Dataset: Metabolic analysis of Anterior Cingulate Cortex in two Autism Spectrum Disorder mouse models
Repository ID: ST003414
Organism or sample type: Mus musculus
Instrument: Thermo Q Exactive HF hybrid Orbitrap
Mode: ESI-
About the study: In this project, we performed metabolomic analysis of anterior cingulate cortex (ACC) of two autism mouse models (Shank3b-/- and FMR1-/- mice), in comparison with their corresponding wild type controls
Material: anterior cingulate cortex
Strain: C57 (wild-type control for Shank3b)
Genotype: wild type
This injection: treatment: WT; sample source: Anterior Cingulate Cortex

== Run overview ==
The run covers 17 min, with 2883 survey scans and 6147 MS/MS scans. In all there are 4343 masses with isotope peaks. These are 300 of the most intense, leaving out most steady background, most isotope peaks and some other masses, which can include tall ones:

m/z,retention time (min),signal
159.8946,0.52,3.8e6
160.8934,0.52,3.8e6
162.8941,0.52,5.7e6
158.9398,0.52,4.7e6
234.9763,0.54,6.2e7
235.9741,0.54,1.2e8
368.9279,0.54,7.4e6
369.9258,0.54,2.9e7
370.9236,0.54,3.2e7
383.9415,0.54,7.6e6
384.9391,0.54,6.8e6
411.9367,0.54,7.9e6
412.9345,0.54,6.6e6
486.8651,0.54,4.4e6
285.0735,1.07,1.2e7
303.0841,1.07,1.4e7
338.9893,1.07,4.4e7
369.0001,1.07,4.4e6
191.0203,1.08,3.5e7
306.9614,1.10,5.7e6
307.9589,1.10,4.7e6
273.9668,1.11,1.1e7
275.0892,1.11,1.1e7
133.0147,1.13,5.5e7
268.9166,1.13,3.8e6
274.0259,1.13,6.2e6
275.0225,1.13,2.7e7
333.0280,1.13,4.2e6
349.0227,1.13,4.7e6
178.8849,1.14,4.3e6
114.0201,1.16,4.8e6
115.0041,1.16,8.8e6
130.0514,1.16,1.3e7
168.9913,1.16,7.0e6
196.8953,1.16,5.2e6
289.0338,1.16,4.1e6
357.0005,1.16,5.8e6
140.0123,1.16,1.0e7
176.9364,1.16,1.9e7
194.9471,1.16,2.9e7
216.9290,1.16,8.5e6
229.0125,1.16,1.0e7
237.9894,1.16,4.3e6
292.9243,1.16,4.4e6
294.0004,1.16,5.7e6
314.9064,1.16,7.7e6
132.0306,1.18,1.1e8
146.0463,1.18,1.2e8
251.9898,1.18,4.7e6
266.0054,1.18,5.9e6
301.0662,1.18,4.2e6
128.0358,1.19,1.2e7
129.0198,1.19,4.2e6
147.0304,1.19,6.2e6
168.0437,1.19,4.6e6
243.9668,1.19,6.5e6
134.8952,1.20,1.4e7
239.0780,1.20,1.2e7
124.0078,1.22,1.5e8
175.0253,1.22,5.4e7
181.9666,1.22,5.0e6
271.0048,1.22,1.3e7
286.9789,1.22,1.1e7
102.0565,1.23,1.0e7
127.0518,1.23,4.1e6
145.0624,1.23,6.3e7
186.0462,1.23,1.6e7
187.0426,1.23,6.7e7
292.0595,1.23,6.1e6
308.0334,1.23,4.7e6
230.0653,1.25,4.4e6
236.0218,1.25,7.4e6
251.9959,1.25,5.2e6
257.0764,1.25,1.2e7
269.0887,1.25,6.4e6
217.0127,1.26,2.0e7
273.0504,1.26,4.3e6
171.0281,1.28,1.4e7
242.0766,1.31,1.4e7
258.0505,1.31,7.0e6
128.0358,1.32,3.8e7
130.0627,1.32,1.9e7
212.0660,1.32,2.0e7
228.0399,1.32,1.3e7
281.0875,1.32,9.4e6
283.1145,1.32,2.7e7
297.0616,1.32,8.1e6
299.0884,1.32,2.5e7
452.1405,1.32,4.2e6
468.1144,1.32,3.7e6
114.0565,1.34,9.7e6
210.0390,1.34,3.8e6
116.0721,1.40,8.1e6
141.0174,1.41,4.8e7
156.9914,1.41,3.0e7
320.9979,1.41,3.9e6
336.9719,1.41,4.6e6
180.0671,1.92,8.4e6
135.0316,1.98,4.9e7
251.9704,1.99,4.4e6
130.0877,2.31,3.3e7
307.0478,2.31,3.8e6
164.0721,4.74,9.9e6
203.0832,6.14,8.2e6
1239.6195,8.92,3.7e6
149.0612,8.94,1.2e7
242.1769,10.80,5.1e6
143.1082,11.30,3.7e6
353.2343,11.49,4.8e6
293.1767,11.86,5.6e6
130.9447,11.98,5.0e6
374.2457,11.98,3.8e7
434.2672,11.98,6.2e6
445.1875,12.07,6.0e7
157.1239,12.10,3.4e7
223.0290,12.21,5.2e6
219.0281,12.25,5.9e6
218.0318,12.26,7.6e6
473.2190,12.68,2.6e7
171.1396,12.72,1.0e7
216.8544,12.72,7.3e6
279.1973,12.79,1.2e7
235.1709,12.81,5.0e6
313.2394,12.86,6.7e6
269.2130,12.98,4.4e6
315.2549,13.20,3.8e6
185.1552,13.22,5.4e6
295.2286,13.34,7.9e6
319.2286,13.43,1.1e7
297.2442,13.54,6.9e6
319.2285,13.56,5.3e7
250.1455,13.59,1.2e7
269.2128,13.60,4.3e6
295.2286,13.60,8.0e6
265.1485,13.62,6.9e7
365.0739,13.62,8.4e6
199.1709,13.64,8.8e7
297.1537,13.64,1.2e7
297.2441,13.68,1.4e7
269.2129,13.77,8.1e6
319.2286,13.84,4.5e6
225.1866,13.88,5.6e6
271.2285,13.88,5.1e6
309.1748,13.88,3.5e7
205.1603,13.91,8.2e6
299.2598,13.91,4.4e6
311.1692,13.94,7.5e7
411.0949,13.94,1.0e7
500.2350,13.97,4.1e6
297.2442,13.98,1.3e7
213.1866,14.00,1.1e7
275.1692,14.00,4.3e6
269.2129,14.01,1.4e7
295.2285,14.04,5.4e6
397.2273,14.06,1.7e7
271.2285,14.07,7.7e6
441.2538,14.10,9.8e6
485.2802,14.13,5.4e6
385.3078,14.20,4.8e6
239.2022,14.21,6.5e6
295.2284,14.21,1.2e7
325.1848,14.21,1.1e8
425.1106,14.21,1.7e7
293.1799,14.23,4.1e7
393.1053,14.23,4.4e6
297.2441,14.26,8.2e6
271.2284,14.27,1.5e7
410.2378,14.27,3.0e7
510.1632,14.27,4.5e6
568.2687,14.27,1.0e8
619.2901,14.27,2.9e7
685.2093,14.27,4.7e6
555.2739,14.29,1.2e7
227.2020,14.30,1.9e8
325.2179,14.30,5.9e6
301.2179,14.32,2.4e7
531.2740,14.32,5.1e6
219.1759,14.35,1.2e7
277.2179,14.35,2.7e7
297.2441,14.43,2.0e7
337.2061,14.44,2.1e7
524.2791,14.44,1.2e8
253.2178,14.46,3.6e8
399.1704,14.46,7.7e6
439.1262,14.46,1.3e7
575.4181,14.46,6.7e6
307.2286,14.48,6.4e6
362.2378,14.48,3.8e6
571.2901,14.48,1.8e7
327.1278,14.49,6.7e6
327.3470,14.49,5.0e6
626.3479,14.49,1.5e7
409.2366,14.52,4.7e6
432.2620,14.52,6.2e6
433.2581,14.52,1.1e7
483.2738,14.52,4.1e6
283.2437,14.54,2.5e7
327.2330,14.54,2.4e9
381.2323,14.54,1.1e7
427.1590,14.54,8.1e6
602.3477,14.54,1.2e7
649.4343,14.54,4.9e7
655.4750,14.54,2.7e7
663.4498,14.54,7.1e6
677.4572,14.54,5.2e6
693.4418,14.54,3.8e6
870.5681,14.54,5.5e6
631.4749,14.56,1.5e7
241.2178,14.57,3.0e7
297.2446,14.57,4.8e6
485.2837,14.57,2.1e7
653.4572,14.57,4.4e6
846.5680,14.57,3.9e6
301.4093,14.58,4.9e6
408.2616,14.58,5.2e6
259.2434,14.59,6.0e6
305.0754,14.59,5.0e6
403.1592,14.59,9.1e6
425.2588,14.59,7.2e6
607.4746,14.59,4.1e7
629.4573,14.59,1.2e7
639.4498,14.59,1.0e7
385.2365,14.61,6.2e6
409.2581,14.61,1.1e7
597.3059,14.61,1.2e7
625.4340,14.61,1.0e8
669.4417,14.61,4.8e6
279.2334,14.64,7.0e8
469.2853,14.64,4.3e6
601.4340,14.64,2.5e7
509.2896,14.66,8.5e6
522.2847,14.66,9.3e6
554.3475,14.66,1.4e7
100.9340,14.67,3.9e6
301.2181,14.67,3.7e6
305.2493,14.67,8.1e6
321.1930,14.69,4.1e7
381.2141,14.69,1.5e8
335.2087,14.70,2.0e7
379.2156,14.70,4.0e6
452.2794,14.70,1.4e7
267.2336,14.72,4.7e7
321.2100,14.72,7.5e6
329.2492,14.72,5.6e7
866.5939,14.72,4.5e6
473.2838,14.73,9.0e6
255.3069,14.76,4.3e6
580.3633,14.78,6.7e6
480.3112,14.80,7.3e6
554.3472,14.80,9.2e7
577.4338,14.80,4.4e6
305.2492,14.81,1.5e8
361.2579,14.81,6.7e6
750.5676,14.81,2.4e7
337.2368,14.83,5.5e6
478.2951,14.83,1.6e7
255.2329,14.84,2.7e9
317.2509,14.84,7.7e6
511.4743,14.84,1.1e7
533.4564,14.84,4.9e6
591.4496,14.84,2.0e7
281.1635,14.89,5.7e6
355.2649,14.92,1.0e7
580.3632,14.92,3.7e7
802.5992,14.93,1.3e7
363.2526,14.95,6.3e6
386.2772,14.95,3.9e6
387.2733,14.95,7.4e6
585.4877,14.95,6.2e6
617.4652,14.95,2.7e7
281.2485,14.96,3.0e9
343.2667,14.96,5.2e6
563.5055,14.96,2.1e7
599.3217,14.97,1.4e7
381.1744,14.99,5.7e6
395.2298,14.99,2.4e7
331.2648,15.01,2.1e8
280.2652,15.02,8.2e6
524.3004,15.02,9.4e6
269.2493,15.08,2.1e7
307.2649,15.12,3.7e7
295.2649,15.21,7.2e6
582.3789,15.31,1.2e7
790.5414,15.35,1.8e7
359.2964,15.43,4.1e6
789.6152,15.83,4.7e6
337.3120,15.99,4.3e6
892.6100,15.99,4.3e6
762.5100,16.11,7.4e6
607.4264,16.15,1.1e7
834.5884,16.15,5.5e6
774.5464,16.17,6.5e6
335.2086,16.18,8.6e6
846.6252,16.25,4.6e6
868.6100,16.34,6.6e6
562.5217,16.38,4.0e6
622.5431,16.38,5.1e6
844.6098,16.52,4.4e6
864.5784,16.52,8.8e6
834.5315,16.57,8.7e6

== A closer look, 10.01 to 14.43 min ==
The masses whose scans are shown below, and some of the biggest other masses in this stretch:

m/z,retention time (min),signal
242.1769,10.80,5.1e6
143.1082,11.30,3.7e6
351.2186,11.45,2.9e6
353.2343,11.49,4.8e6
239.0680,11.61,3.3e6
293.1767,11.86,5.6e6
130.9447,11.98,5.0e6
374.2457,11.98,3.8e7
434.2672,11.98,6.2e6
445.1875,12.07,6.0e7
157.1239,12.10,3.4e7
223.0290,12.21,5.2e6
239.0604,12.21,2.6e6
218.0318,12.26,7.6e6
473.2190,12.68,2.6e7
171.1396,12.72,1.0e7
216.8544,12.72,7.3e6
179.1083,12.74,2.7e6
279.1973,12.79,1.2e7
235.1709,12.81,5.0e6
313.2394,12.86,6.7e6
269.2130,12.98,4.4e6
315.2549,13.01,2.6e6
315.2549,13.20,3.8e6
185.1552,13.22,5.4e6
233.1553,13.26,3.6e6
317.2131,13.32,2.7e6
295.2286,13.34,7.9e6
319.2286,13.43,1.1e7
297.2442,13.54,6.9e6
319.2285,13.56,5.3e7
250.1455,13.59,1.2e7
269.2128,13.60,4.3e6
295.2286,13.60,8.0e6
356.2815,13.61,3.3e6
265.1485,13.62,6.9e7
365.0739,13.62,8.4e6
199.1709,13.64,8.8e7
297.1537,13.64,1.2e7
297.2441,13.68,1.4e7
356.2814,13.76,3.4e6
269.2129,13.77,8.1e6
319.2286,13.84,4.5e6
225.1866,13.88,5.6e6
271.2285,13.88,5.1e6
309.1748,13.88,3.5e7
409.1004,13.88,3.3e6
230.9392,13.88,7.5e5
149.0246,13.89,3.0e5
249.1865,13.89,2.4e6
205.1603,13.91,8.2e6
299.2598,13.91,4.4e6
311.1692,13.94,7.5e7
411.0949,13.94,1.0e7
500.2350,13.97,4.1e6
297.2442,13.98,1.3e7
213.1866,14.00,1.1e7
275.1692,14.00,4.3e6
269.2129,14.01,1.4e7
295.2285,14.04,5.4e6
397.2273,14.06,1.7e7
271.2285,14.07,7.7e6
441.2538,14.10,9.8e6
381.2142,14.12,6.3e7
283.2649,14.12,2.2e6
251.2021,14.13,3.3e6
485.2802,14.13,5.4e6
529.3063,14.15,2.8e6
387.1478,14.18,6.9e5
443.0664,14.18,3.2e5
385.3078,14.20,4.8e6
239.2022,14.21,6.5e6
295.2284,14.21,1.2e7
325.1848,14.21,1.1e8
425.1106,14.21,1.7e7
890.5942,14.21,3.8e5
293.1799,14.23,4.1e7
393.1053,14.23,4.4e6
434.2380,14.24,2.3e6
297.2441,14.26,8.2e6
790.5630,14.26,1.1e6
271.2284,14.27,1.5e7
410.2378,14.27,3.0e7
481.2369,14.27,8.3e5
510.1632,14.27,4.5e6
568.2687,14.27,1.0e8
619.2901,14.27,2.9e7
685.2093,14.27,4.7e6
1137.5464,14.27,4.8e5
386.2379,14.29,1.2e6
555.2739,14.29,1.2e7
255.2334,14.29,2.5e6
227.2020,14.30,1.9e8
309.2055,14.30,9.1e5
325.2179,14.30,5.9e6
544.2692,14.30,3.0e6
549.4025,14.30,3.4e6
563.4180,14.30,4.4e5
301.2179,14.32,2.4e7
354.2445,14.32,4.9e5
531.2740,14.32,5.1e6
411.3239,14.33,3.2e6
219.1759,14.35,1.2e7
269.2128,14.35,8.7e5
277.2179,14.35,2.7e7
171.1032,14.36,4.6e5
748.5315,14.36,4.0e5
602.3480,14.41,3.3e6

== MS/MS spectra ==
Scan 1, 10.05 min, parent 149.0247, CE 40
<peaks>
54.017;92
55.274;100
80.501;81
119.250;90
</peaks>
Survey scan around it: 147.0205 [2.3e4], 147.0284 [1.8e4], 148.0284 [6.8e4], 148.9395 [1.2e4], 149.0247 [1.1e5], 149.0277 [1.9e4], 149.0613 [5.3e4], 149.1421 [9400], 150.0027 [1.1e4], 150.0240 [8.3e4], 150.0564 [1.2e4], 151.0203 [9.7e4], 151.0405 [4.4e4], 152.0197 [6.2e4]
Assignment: Ion formula probably C8H5O3-. A better scan would help confirm this. Some main peaks are unassigned, so the spectrum may be mixed.

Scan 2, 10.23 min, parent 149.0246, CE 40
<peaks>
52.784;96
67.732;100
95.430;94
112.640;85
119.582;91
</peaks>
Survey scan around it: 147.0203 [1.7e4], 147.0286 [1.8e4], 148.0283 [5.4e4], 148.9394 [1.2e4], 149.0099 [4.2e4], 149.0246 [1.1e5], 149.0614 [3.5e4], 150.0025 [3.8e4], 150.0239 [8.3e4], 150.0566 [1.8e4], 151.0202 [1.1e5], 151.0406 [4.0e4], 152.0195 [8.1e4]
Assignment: Ion formula probably C8H5O3-. A better scan would help confirm this. Some main peaks are unassigned, so the spectrum may be mixed.

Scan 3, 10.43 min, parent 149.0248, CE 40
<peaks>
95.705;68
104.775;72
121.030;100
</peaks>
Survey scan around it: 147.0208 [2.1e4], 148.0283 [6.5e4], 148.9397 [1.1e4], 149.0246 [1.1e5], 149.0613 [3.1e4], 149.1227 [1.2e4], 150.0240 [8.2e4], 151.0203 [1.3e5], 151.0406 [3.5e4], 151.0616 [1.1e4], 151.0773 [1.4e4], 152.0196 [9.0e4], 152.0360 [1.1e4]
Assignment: Mass differences fit CO to 121.030. Ion formula probably C8H5O3-. A better scan would help confirm this.

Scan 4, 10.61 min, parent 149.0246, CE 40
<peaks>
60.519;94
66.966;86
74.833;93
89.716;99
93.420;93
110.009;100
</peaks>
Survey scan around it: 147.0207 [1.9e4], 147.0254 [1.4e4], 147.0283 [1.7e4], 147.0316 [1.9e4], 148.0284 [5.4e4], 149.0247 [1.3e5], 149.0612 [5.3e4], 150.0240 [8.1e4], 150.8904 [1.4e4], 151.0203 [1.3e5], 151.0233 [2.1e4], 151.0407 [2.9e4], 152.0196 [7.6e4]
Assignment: Ion formula probably C8H5O3-. A better scan would help confirm this. Some main peaks are unassigned, so the spectrum may be mixed.

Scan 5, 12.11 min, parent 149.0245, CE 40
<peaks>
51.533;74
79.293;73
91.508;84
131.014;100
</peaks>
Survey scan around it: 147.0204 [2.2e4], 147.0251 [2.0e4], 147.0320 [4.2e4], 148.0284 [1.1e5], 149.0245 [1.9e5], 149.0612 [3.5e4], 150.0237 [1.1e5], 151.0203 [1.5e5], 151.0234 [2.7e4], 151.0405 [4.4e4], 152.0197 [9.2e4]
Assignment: Mass differences fit H2O to 131.014. Ion formula probably C8H5O3-. A better scan would help confirm this. Some main peaks are unassigned, so the spectrum may be mixed.

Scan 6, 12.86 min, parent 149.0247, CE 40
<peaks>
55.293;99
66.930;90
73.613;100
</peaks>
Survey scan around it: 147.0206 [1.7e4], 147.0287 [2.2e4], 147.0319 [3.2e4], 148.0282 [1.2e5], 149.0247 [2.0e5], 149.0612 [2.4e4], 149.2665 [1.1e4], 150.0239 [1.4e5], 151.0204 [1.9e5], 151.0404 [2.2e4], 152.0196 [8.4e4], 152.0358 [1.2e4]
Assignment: Ion formula probably C8H5O3-. A better scan would help confirm this. Some main peaks are unassigned, so the spectrum may be mixed.

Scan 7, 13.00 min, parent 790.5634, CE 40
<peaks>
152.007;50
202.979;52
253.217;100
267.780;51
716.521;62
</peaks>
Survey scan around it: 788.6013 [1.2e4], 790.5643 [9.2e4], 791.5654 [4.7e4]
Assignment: Ion formula probably C42H81NO10P-.

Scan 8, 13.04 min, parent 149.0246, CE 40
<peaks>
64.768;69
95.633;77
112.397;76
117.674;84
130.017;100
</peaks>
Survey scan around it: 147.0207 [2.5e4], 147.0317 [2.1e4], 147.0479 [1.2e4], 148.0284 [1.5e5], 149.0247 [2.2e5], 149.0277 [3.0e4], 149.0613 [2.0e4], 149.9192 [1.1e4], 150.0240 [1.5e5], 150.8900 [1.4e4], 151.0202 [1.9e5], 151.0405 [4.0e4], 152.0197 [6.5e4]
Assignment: Ion formula probably C8H5O3-. A better scan would help confirm this. Some main peaks are unassigned, so the spectrum may be mixed.

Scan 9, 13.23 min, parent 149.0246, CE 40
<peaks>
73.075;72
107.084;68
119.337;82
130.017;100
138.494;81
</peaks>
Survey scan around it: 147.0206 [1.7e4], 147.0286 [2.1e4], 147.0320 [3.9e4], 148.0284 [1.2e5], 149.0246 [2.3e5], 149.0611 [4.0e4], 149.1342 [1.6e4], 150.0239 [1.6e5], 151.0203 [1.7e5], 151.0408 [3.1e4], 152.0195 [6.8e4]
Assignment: Ion formula probably C8H5O3-. Some main peaks are unassigned, so the spectrum may be mixed.

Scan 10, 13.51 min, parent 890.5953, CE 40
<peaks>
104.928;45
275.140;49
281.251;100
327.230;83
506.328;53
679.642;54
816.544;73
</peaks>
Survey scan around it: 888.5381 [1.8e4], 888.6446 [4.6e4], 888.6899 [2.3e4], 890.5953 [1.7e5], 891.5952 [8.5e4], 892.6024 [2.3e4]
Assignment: Ion formula probably C50H85NO10P-. A better scan would help confirm this.

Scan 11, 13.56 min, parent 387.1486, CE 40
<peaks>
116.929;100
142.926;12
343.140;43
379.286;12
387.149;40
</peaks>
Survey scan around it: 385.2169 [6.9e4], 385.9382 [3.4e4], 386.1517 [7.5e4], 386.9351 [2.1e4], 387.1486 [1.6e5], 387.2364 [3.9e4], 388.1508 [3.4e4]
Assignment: Likely iron adduct ion: FeC17H31O6-.

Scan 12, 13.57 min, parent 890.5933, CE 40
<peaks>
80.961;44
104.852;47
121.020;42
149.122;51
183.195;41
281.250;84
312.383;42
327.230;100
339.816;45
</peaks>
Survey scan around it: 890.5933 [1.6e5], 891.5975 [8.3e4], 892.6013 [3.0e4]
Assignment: Ion formula C50H85NO10P-; adduct and structure open. A better scan would help confirm this.

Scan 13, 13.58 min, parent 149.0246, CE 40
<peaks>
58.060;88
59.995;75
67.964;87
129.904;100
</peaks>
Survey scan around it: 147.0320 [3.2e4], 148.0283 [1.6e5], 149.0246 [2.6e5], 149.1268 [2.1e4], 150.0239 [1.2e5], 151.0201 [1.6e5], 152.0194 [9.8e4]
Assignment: Ion formula probably C8H5O3-. Some main peaks are unassigned, so the spectrum may be mixed.

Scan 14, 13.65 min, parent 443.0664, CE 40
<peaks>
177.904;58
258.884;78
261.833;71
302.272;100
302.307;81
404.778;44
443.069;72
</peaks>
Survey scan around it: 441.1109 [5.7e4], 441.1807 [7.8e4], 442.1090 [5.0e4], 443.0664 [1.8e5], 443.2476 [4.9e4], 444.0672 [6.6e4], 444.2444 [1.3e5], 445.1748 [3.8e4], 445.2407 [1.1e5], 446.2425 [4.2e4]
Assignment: Reads as inorganic or metal-containing ion. A better scan would help confirm this.

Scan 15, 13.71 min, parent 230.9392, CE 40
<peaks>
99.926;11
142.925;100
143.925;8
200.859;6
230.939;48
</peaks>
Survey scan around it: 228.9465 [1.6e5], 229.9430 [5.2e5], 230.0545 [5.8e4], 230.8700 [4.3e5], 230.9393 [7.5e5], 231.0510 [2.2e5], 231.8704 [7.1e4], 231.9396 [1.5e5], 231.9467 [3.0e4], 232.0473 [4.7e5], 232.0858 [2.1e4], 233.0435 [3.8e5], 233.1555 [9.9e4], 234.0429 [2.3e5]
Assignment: Reads as inorganic or metal-containing ion.

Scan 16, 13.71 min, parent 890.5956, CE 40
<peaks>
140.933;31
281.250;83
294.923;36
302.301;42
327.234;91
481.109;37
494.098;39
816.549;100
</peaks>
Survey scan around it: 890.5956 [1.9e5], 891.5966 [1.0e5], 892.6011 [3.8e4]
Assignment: Ion formula C50H85NO10P-; adduct and structure open. A better scan would help confirm this.

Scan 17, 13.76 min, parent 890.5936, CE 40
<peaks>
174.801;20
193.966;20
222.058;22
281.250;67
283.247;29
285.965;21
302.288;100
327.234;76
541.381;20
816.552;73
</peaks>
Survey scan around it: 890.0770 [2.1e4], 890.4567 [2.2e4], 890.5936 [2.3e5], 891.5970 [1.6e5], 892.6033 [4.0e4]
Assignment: [M+CH3COO]- of PC 18:1_22:6, C48H82NO8P (rule-based lipid annotation).

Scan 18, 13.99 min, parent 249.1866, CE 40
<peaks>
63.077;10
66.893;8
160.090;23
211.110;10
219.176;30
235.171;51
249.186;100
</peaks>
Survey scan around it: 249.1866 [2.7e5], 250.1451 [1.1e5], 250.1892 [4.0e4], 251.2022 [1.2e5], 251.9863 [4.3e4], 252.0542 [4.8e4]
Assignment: Fragment formulas: 235.171 C15H23O2-, 219.176 C15H23O-. Ion C16H25O2-, likely [M-H]- of C16H26O2; structure open. Class: Benzene and substituted derivatives.
Possible structures for C16H26O2 [M-H]- (probability): 2,6-ditert-butyl-4-(methoxymethyl)phenol, COCc1cc(C(C)(C)C)c(O)c(C(C)(C)C)c1 (0.23) | 4-(methoxymethyl)-2,6-bis(2-methylpropyl)phenol, COCc1cc(CC(C)C)c(O)c(CC(C)C)c1 (0.06) | Cc1cc(C(C)(C)CC(C)(C)C)cc(CO)c1O (0.06) | 2,6-di(butan-2-yl)-4-(methoxymethyl)phenol, CCC(C)c1cc(COC)cc(C(C)CC)c1O (0.04) | something else (0.61)

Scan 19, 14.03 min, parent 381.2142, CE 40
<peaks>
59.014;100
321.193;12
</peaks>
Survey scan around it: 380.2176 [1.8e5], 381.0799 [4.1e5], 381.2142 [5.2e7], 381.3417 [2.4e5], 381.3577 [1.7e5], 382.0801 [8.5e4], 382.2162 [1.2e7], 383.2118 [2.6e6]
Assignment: Fragments: 321.193 C15H29O7-, 59.014 C2H3O2-. Formula only (level 4): ion C17H33O9-; adduct uncertain.

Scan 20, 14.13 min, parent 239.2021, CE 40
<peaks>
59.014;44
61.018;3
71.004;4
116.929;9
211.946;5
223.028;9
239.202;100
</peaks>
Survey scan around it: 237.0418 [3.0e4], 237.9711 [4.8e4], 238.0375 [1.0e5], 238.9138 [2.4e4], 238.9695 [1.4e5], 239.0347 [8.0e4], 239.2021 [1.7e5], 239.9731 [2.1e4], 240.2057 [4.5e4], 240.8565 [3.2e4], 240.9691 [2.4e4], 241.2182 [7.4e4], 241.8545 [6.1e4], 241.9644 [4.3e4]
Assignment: Ion formula C15H27O2-; adduct and structure open.

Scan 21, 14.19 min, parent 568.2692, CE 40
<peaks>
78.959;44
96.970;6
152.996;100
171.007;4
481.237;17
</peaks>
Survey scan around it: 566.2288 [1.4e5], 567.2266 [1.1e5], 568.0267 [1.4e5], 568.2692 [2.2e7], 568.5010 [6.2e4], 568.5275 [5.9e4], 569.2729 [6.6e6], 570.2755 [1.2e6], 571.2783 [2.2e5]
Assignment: Likely the lipid LPS 22:6 (C28H44NO9P, [M-H]-).

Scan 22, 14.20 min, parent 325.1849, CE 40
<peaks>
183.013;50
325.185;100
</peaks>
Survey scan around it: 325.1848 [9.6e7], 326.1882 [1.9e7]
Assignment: Ion formula C18H29O3S-; adduct and structure open. Class: Benzene and substituted derivatives.

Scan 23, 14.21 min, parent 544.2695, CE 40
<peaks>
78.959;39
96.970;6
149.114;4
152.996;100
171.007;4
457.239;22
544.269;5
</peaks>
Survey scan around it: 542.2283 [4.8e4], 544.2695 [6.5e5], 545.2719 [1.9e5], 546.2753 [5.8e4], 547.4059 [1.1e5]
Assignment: Fragments: 457.239 C23H38O7P-, 152.996 C3H6O5P-, 78.959 O3P-. Ion formula C26H43NO9P-; adduct and structure open.

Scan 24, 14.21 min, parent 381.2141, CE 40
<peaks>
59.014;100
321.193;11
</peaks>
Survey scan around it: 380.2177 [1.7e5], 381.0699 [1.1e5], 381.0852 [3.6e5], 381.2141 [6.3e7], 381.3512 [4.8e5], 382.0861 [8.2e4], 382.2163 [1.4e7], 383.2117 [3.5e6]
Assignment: Fragments: 321.193 C15H29O7-, 59.014 C2H3O2-. Precursor ion composition C17H33O9-; no structure assigned.

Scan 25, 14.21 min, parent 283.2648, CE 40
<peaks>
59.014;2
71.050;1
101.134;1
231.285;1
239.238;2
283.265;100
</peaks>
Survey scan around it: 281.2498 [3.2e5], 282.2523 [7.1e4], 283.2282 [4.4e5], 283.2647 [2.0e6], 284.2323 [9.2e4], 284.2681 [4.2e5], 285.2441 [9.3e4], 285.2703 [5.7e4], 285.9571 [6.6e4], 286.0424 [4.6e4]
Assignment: Assigned ions: 239.238 C16H31O-, 71.050 C4H7O-, 59.014 C2H3O2-. Ion C18H35O2-, likely [M-H]- of C18H36O2; structure open. Class: Fatty Acyls.

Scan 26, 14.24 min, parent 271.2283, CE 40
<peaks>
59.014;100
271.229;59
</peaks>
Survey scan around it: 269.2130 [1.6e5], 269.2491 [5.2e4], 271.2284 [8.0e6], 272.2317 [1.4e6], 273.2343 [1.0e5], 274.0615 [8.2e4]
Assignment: Ion formula C16H31O3-; adduct and structure open. Class: Fatty Acyls. A better scan would help confirm this.

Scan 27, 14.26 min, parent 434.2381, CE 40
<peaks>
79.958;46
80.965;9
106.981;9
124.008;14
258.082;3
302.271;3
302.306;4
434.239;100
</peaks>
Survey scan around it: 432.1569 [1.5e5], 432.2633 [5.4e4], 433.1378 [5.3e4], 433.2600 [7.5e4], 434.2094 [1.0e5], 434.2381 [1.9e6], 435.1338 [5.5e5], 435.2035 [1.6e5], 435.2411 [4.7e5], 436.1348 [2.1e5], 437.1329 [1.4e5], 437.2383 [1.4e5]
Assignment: Fragments: 258.082 C11H16NO4S-, 124.008 C2H6NO3S-, 106.981 C2H3O3S-, 80.965 HO3S-. Tentatively the lipid FA 22:6 amide of taurine (C24H37NO4S, [M-H]-).

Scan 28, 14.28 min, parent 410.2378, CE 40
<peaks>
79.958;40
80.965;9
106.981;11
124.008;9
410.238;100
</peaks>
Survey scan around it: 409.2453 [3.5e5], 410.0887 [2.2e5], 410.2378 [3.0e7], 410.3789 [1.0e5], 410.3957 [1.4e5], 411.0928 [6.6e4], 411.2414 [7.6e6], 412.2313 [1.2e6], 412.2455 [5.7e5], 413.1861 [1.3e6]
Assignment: Assigned ions: 124.008 C2H6NO3S-, 106.981 C2H3O3S-. Tentatively the lipid FA 20:4 amide of taurine (C22H37NO4S, [M-H]-).

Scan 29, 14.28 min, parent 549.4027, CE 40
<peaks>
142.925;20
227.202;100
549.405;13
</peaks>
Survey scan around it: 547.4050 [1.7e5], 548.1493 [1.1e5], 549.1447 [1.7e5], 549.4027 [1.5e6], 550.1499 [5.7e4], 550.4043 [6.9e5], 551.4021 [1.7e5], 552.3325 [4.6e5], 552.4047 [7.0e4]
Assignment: Ranked ion formulas (unconfirmed): C29H57O9-, score 0.58. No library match.

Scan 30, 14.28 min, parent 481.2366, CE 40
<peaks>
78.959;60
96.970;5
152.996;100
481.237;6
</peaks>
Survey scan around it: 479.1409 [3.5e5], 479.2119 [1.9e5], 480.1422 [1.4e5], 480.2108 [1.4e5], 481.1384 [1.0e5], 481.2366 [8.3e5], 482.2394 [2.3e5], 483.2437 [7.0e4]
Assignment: Appears at about the same time as scan 21, which has this ion among its fragments, so it may be a piece broken off in the ion source. Without that clue: Assigned ions: 152.996 C3H6O5P-, 78.959 O3P-. Ion C25H38O7P-, likely [M-H]- of C25H39O7P; structure open.

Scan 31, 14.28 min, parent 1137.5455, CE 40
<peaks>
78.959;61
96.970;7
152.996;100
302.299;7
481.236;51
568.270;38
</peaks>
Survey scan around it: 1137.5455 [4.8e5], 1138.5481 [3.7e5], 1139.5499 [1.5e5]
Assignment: Elutes with scan 21, and the two masses fit one molecule, C28H44NO9P, as [M-H]- there and [2M-H]- here. That would make the ion C56H87N2O18P2-.

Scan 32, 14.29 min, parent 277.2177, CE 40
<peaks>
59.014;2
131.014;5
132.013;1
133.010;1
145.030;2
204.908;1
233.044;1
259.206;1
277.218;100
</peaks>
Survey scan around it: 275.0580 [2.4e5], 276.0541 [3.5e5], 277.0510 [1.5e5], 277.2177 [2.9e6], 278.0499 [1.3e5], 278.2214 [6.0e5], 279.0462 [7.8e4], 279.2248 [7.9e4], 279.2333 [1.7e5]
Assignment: Mass differences fit H2O to 259.206. Ion formula probably C18H29O2-.

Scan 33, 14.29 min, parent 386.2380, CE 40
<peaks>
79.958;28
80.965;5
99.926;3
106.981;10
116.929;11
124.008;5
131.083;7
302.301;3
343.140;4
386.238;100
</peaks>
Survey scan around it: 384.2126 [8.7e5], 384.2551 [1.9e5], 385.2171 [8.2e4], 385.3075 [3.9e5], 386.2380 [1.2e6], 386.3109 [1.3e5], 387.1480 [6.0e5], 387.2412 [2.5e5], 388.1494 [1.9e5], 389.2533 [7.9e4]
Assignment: Fragment formulas: 124.008 C2H6NO3S-, 106.981 C2H3O3S-, 80.965 HO3S-. Tentatively the lipid FA 18:2 amide of taurine (C20H37NO4S, [M-H]-).

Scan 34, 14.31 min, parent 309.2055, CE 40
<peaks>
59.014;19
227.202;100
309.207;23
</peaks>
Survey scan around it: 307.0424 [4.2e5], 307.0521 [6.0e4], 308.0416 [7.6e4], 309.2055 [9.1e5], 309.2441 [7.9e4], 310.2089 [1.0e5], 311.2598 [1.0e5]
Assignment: Ion C16H30NaO4-, likely [M-H+HCOONa]- of C15H30O2; structure open. This ion alone may not settle the call.

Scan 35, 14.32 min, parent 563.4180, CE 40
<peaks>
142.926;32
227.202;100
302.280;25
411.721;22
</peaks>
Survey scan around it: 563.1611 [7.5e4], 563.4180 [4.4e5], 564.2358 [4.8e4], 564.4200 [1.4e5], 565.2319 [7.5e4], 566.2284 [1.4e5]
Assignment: Ion formula probably C30H59O9-.
Possible structures for C30H62O10 [M-H-H2O]- (probability): Polidocanol, CCCCCCCCCCCCOCCOCCOCCOCCOCCOCCOCCOCCOCCO (0.11) | something else (0.89)

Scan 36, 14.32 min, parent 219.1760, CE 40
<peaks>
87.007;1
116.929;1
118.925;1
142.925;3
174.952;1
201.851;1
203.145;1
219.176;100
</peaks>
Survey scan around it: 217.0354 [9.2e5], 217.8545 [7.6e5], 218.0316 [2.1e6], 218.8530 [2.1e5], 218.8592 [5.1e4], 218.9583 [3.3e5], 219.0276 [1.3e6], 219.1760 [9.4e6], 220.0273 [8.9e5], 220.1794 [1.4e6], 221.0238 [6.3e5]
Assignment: Ion formula C15H23O-; adduct and structure open.

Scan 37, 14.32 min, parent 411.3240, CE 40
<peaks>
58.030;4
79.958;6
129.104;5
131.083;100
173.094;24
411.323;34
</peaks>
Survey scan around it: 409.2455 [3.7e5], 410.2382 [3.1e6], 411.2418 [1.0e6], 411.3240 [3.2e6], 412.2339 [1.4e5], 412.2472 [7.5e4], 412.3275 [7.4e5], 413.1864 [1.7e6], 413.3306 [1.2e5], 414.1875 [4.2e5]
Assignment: Fragments: 173.094 C7H13N2O3-, 131.083 C5H11N2O2-, 129.104 C6H13N2O-, 58.030 C2H4NO-. Ion C23H43N2O4-, likely [M-H]- of C23H44N2O4; structure open.

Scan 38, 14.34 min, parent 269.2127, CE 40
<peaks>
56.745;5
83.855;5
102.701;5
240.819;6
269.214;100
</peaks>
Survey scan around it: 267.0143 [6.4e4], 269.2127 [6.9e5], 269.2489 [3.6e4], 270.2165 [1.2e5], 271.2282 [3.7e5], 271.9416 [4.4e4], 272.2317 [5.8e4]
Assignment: Ion formula probably C16H29O3-. A better scan would help confirm this.

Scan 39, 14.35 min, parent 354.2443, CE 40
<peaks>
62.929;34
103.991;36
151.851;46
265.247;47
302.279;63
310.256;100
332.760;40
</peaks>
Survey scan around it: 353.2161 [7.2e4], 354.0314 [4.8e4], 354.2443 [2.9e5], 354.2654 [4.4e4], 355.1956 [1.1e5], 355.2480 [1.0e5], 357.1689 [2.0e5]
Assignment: Ion formula probably C23H32NO2-. A better scan would help confirm this. Some main peaks are unassigned, so the spectrum may be mixed.

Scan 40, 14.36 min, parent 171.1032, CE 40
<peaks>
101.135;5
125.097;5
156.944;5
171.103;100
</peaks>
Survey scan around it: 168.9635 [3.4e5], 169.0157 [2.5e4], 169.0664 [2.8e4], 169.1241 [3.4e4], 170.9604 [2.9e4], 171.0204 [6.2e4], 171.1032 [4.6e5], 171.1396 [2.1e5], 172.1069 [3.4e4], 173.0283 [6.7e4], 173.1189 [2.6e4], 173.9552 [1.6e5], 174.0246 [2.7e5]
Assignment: Mass differences fit CH2O2 to 125.097. Ion formula C9H15O3-; adduct and structure open.

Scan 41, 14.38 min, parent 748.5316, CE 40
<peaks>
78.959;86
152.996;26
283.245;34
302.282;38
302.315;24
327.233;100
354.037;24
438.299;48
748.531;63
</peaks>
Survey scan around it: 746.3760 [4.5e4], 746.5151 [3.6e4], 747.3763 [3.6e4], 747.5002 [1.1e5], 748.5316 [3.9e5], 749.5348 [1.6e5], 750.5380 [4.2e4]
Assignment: Assigned ions: 438.299 C21H45NO6P-, 283.245 C21H31-, 152.996 C3H6O5P-, 78.959 O3P-. Ion formula C43H75NO7P-; adduct and structure open. Class: Glycerophospholipids.

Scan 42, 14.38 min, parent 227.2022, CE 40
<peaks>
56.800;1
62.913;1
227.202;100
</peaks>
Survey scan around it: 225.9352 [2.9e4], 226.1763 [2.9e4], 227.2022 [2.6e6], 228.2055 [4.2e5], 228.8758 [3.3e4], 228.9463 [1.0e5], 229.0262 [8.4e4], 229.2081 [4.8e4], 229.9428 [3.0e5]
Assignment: Ion formula probably C14H27O2-. A better scan would help confirm this.

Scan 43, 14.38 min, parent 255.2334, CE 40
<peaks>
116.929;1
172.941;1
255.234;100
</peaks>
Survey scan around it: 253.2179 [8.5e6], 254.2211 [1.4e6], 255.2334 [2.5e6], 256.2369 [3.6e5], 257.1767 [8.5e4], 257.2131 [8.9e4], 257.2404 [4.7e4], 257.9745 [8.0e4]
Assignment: Ion formula probably C16H31O2-. A better scan would help confirm this.

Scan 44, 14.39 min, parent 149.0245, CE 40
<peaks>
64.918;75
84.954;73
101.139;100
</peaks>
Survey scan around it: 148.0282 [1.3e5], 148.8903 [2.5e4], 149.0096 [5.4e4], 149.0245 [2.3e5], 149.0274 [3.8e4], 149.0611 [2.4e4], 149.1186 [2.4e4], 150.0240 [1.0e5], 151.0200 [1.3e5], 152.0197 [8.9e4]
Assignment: Ion formula probably C8H5O3-. A better scan would help confirm this. Some main peaks are unassigned, so the spectrum may be mixed.

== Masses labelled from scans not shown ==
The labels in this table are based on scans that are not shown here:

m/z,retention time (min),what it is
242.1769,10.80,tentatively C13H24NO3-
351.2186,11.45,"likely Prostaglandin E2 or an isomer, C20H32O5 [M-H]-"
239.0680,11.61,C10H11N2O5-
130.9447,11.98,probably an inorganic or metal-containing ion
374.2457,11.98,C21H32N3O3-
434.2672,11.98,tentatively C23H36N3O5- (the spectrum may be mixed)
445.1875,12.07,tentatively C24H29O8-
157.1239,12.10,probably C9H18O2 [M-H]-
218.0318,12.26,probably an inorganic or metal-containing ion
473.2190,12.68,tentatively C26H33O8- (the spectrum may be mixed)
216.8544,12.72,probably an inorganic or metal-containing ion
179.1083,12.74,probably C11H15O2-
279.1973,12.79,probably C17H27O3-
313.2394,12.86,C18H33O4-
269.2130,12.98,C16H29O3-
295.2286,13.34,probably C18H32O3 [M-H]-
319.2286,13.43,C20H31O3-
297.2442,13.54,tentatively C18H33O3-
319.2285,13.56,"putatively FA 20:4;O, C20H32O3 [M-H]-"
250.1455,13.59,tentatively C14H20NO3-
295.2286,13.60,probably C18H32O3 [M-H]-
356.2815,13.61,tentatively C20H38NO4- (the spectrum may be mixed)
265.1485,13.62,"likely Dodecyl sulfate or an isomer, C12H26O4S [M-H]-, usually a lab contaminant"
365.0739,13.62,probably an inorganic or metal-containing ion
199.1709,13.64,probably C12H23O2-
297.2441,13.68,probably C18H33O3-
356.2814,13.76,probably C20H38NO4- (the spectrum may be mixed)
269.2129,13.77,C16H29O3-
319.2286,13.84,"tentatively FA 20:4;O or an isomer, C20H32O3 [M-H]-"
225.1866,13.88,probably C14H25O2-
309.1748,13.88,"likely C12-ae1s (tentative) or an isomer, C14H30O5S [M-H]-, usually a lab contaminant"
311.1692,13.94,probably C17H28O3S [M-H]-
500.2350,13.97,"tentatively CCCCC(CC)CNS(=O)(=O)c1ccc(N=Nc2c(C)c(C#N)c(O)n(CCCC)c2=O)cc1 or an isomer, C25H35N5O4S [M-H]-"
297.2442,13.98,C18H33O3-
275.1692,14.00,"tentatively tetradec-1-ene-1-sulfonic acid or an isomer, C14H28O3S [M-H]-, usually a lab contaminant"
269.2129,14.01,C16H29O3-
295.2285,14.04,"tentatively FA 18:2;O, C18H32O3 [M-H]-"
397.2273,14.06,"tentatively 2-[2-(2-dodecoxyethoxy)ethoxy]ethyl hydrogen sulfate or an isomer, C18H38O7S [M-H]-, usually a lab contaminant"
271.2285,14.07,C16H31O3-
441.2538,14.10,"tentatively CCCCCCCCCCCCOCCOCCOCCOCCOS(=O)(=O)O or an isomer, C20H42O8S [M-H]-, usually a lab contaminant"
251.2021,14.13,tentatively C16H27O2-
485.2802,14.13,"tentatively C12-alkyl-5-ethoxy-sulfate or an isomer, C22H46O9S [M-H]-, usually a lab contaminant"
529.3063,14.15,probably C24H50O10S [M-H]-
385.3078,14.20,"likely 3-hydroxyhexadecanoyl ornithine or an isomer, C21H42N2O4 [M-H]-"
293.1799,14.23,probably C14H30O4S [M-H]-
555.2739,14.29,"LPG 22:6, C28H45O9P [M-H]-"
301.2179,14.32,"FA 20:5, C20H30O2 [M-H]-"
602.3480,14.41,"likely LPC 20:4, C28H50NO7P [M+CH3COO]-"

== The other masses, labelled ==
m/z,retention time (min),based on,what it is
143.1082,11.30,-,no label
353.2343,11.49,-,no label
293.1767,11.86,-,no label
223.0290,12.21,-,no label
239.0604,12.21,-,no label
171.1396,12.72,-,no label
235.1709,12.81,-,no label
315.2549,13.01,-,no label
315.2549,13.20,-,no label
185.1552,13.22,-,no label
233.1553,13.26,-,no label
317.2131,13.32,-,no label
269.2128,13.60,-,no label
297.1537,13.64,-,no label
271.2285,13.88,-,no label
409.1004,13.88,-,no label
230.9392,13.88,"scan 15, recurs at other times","probably an inorganic or metal-containing ion (perhaps background, or a peak's tail)"
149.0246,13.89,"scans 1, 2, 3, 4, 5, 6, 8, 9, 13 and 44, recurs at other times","tentatively C8H5O3- (the spectrum may be mixed) (perhaps background, or a peak's tail)"
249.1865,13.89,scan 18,probably C16H26O2 [M-H]-
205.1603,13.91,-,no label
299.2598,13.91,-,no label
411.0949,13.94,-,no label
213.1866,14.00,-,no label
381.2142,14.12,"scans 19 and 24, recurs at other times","C17H33O9- (perhaps background, or a peak's tail)"
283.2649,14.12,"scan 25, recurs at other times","probably C18H36O2 [M-H]- (perhaps background, or a peak's tail)"
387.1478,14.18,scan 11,probably an iron adduct ion
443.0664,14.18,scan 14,probably an inorganic or metal-containing ion
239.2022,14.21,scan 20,C15H27O2-
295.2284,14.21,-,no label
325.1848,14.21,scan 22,C18H29O3S-
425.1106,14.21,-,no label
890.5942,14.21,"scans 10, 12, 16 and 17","PC 18:1_22:6, C48H82NO8P [M+CH3COO]-"
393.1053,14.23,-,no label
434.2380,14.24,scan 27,"tentatively FA 22:6 amide of taurine, C24H37NO4S [M-H]-"
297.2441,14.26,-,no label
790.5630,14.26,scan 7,tentatively C42H81NO10P-
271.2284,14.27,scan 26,probably C16H31O3-
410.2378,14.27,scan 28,"tentatively FA 20:4 amide of taurine, C22H37NO4S [M-H]-"
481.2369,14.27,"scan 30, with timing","C25H38O7P-, probably an in-source fragment of the molecule that gives 568.2687 (likely LPS 22:6)"
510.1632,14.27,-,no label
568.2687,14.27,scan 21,"likely LPS 22:6, C28H44NO9P [M-H]-"
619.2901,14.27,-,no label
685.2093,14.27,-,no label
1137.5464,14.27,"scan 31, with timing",probably [2M-H]- of the molecule that gives 568.2687 (likely LPS 22:6)
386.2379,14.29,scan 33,"tentatively FA 18:2 amide of taurine, C20H37NO4S [M-H]-"
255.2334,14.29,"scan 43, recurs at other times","tentatively C16H31O2- (perhaps background, or a peak's tail)"
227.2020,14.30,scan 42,tentatively C14H27O2-
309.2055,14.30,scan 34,probably C15H30O2 [M-H+HCOONa]-
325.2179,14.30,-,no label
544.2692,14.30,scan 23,C26H43NO9P-
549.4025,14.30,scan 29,no label
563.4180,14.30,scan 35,tentatively C30H59O9-
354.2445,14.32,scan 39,tentatively C23H32NO2- (the spectrum may be mixed)
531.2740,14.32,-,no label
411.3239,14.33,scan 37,probably C23H44N2O4 [M-H]-
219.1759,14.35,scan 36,probably C15H23O-
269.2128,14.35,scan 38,tentatively C16H29O3-
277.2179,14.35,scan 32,tentatively C18H29O2-
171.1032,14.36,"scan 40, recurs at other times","probably C9H15O3- (perhaps background, or a peak's tail)"
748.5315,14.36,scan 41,C43H75NO7P-

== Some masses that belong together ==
- At 14.27 min, 3 masses probably come from one molecule, likely LPS 22:6 (C28H44NO9P): 568.2687 [M-H]-, 1137.5464 [2M-H]- and 481.2369 fragment.